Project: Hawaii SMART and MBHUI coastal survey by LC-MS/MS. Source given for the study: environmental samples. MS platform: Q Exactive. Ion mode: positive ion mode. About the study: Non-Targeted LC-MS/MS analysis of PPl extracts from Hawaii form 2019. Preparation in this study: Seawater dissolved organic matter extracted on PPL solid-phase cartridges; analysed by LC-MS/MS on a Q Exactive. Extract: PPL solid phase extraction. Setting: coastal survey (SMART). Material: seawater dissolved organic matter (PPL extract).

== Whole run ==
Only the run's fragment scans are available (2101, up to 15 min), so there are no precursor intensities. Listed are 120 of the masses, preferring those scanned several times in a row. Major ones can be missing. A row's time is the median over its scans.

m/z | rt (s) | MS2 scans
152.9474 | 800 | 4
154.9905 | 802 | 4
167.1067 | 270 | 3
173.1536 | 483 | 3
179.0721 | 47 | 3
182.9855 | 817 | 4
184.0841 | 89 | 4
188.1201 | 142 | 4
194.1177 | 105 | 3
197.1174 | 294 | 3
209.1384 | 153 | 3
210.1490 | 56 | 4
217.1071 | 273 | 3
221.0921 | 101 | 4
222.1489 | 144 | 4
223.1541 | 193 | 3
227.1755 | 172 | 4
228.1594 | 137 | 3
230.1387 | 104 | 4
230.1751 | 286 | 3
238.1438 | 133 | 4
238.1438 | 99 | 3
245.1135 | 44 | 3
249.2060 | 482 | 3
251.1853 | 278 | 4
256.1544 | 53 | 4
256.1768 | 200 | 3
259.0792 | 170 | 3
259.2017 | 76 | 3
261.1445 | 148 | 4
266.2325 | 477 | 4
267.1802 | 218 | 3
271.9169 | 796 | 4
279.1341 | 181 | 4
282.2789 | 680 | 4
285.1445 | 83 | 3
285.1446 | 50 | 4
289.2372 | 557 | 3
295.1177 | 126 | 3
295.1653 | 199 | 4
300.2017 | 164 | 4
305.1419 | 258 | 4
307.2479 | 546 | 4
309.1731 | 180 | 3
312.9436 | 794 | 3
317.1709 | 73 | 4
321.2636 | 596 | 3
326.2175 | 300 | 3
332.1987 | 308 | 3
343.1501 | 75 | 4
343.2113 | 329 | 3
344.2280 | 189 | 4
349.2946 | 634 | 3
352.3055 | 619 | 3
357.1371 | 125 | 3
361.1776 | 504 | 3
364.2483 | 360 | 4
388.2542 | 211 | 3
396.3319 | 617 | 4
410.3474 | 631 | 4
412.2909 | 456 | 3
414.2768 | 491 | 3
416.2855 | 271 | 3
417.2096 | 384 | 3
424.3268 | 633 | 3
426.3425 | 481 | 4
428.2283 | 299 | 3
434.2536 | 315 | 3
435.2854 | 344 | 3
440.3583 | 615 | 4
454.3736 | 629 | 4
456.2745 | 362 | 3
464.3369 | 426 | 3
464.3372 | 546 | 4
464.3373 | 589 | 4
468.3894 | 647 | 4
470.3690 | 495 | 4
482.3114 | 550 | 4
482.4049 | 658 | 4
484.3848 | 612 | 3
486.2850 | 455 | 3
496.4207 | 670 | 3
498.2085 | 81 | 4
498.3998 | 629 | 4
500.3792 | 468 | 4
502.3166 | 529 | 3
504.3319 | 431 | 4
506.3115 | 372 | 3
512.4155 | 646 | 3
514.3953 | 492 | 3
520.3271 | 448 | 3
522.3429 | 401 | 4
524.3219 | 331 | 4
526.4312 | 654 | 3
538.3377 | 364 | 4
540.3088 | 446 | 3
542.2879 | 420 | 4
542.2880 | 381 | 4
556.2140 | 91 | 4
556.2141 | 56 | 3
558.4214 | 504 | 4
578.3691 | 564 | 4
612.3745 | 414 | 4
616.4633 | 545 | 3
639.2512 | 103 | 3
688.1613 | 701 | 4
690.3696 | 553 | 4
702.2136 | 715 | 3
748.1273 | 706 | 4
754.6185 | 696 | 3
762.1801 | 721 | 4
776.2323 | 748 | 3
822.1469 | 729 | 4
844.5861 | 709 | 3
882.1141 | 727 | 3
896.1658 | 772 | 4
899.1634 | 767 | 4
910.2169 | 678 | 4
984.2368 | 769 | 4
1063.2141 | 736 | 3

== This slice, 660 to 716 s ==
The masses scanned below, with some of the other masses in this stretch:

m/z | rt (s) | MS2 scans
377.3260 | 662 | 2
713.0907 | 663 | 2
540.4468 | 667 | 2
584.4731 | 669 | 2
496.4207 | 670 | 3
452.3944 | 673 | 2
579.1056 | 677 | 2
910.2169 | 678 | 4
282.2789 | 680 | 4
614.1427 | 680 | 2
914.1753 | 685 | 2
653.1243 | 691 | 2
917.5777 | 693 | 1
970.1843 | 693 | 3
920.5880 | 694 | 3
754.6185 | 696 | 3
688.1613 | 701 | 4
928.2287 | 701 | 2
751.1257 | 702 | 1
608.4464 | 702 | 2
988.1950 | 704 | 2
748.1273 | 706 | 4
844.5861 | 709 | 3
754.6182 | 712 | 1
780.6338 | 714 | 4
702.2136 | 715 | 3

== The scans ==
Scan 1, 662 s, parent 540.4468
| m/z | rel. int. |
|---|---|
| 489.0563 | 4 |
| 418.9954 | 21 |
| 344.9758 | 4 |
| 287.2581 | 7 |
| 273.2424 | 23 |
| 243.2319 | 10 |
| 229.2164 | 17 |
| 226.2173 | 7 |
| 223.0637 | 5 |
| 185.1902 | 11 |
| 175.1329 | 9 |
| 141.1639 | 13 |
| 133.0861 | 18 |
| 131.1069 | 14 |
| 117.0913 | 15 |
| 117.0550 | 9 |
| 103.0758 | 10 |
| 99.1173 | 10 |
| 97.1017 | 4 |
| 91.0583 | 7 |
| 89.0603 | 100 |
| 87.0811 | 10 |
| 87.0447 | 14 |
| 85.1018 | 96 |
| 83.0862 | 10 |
C28H62NO8+; most likely C28H58O8 as [M+NH4]+. No structure assigned.
Fragment ions: m/z 83.0862 C6H11+ | m/z 85.1018 C6H13+ | m/z 87.0447 C4H7O2+ | m/z 87.0811 C5H11O+ | m/z 97.1017 C7H13+ | m/z 99.1173 C7H15+ | m/z 103.0758 C5H11O2+ | m/z 117.0550 C5H9O3+ | m/z 117.0913 C6H13O2+ | m/z 131.1069 C7H15O2+ | m/z 141.1639 C10H21+ | m/z 175.1329 C9H19O3+ | m/z 185.1902 C12H25O+ | m/z 226.2173 C14H28NO+ | m/z 229.2164 C14H29O2+ | m/z 243.2319 C15H31O2+ | m/z 273.2424 C16H33O3+ | m/z 287.2581 C17H35O3+

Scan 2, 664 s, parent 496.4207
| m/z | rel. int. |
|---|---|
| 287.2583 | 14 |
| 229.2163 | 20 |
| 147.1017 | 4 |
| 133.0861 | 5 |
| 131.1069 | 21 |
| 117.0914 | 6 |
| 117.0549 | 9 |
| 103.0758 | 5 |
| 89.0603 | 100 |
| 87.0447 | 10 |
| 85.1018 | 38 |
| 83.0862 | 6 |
C26H58NO7+; most likely C26H54O7 as [M+NH4]+. No structure assigned. Class: Organooxygen compounds.
Fragment ions: m/z 83.0862 C6H11+ | m/z 85.1018 C6H13+ | m/z 87.0447 C4H7O2+ | m/z 103.0758 C5H11O2+ | m/z 117.0549 C5H9O3+ | m/z 117.0914 C6H13O2+ | m/z 131.1069 C7H15O2+ | m/z 147.1017 C7H15O3+ | m/z 229.2163 C14H29O2+

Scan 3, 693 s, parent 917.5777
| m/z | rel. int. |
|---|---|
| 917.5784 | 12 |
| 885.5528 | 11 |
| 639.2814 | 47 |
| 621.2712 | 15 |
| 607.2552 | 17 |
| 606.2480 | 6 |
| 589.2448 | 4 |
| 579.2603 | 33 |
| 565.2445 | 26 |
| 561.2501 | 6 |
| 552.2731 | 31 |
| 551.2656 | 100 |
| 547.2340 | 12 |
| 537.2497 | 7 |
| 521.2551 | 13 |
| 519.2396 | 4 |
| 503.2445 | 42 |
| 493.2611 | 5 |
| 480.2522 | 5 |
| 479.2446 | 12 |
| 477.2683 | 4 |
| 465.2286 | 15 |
Ion formula probably C56H77N4O7+.
Possible structures for C56H76N4O7 [M+H]+ (probability): C=Cc1c(C)c2cc3nc(c4c5nc(cc6[nH]c(cc1[nH]2)c(C)c6CC)C(C)=C5C(=O)OC4(OC)C(=O)OC)C(CCC(=O)OCC=C(C)CCCC(C)CCCC(C)CCCC(C)C)C3C: 0.27 | C=Cc1c2[nH]c(c1C)C=C1N=C(C(=C(O)C(=O)OC)C3=NC(=CC4=NC(=C2)C(C)=C4CC)C(C)=C3C(=O)OC)C(CCC(=O)OCC=C(C)CCCC(C)CCCC(C)CCCC(C)C)C1C: 0.04 | not listed: 0.69
Fragment ions: m/z 537.2497 C32H33N4O4+ | m/z 547.2340 C33H31N4O4+ | m/z 551.2656 C33H35N4O4+ | m/z 552.2731 C30H38N3O7+ | m/z 561.2501 C34H33N4O4+ | m/z 565.2445 C33H33N4O5+ | m/z 579.2603 C34H35N4O5+ | m/z 589.2448 C35H33N4O5+ | m/z 607.2552 C35H35N4O6+ | m/z 621.2712 C36H37N4O6+ | m/z 639.2814 C36H39N4O7+ | m/z 885.5528 C55H73N4O6+ | m/z 917.5784 precursor

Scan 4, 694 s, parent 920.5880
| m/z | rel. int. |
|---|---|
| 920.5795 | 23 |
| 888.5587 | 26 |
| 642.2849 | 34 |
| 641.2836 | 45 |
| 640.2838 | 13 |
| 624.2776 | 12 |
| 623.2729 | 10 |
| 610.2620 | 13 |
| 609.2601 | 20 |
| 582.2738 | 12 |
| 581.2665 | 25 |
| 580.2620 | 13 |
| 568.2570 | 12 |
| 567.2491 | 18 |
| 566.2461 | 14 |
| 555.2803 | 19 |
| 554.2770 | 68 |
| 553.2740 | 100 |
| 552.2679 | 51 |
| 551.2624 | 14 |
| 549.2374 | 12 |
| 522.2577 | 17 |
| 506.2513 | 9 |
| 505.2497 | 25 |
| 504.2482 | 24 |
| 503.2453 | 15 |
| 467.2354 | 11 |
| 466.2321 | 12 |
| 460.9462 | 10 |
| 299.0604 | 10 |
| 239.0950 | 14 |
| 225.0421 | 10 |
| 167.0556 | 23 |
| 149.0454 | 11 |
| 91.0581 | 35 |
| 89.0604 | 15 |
Ion formula probably C55H78N5O7+. This ion alone may not settle the call.
Fragment ions: m/z 167.0556 C5H11O6+ | m/z 239.0950 C15H13NO2+• | m/z 466.2321 C21H32N5O7+ | m/z 467.2354 C30H31N2O3+ | m/z 505.2497 C33H33N2O3+ | m/z 551.2624 C30H37N3O7+• | m/z 554.2770 C32H36N5O4+ | m/z 567.2491 C34H35N2O6+ | m/z 568.2570 C32H34N5O5+ | m/z 581.2665 C35H37N2O6+ | m/z 609.2601 C36H37N2O7+ | m/z 641.2836 C35H39N5O7+•

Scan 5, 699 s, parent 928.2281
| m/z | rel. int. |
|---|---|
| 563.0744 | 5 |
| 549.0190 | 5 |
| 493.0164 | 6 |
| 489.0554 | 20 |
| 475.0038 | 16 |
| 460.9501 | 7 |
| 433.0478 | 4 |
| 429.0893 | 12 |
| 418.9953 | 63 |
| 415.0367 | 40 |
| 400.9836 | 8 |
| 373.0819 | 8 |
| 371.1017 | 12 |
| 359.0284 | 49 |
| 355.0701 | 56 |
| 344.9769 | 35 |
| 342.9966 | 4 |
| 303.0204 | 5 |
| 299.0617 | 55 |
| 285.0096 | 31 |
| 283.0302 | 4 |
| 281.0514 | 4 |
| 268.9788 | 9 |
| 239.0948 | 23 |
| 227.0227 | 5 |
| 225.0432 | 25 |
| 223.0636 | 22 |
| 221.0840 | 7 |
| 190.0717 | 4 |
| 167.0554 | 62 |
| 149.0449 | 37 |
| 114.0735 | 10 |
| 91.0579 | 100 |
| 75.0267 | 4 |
Likely siloxane background ion.

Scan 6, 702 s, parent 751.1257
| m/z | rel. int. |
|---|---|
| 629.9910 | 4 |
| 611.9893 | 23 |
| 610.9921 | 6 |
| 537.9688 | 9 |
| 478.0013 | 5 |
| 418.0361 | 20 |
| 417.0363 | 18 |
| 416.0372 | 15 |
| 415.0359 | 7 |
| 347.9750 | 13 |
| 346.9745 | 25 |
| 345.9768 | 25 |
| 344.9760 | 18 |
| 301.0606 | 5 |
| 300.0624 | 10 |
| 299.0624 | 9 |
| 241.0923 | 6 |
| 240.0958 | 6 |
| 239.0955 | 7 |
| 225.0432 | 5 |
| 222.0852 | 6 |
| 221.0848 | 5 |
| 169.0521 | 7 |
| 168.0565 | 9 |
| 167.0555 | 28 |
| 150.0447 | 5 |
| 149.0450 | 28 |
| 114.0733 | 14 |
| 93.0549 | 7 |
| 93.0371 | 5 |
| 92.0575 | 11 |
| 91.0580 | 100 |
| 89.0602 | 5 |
Fragments with one fitting formula: 149.0450 C5H9O5+, 93.0549 C3H9O3+.

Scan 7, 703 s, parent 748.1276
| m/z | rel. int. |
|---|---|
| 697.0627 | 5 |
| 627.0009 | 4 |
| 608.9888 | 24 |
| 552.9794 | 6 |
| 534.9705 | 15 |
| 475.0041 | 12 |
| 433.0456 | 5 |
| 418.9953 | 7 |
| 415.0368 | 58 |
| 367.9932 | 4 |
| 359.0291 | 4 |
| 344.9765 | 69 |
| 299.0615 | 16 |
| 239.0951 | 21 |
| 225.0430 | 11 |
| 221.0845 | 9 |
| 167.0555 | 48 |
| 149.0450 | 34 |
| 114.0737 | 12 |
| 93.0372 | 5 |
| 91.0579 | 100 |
Likely siloxane background ion.

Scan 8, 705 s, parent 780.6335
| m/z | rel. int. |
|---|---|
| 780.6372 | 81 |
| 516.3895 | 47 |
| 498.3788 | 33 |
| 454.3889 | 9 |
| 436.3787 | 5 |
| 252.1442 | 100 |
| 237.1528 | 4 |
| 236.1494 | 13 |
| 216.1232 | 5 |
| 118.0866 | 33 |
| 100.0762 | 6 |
Ion formula probably C46H86NO8+.
Fragment ions: m/z 100.0762 C5H10NO+ | m/z 118.0866 C5H12NO2+ | m/z 216.1232 C10H18NO4+ | m/z 236.1494 C10H22NO5+ | m/z 252.1442 C10H22NO6+ | m/z 436.3787 C27H50NO3+ | m/z 454.3889 C27H52NO4+ | m/z 498.3788 C28H52NO6+ | m/z 516.3895 C28H54NO7+ | m/z 780.6372 precursor

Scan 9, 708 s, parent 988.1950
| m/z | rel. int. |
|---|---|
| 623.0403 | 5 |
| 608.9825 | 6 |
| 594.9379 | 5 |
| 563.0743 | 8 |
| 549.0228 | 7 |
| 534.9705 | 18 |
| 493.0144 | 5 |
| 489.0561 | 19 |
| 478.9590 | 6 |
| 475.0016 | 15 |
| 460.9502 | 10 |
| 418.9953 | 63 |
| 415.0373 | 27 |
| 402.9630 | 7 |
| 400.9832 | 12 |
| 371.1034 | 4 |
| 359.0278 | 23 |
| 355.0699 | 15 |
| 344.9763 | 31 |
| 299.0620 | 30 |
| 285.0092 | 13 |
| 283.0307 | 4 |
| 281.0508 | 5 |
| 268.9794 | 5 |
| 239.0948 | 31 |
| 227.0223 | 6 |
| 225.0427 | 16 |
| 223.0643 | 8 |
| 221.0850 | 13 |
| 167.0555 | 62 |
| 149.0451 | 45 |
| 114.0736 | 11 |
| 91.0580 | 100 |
Likely siloxane background ion.

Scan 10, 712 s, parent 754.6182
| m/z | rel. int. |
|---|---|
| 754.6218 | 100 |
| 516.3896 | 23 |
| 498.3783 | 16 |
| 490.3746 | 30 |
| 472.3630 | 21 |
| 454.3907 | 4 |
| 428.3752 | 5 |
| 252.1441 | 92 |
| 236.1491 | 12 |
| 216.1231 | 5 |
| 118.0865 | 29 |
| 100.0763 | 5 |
Candidate ion formulas, none certain: C44H84NO8+ 0.83. The first would be C44H83NO8 as [M+H]+. Under C44H84NO8+: assigned product ions: 516.3896 C28H54NO7+, 498.3783 C28H52NO6+, 490.3746 C26H52NO7+, 472.3630 C26H50NO6+, 454.3907 C27H52NO4+, 428.3752 C25H50NO4+, 252.1441 C10H22NO6+, 236.1491 C10H22NO5+, 216.1231 C10H18NO4+, 118.0865 C5H12NO2+, 100.0763 C5H10NO+.

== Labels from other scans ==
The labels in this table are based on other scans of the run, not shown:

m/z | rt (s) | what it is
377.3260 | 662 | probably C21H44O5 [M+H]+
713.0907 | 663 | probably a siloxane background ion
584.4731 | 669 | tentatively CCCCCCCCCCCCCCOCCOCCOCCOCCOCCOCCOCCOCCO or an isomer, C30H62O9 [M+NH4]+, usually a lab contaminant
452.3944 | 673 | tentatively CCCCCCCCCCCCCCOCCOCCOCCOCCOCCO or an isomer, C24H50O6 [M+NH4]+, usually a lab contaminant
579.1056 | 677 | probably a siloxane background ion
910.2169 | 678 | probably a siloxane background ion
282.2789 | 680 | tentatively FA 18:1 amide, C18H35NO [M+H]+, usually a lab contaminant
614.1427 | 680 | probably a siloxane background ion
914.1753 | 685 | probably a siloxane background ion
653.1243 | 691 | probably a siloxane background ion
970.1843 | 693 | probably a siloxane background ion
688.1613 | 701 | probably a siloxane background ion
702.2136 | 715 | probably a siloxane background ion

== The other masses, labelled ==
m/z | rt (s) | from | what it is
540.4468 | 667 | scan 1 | probably C28H58O8 [M+NH4]+
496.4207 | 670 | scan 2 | probably C26H54O7 [M+NH4]+
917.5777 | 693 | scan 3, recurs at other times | tentatively C56H77N4O7+ (perhaps background, or a peak's tail)
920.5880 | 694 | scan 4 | tentatively C55H78N5O7+
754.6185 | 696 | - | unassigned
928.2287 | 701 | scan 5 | probably a siloxane background ion
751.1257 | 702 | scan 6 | unassigned
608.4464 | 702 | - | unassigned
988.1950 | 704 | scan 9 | probably a siloxane background ion
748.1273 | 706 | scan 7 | probably a siloxane background ion
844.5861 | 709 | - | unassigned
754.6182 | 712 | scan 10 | unassigned
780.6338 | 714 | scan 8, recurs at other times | tentatively C46H86NO8+ (perhaps background, or a peak's tail)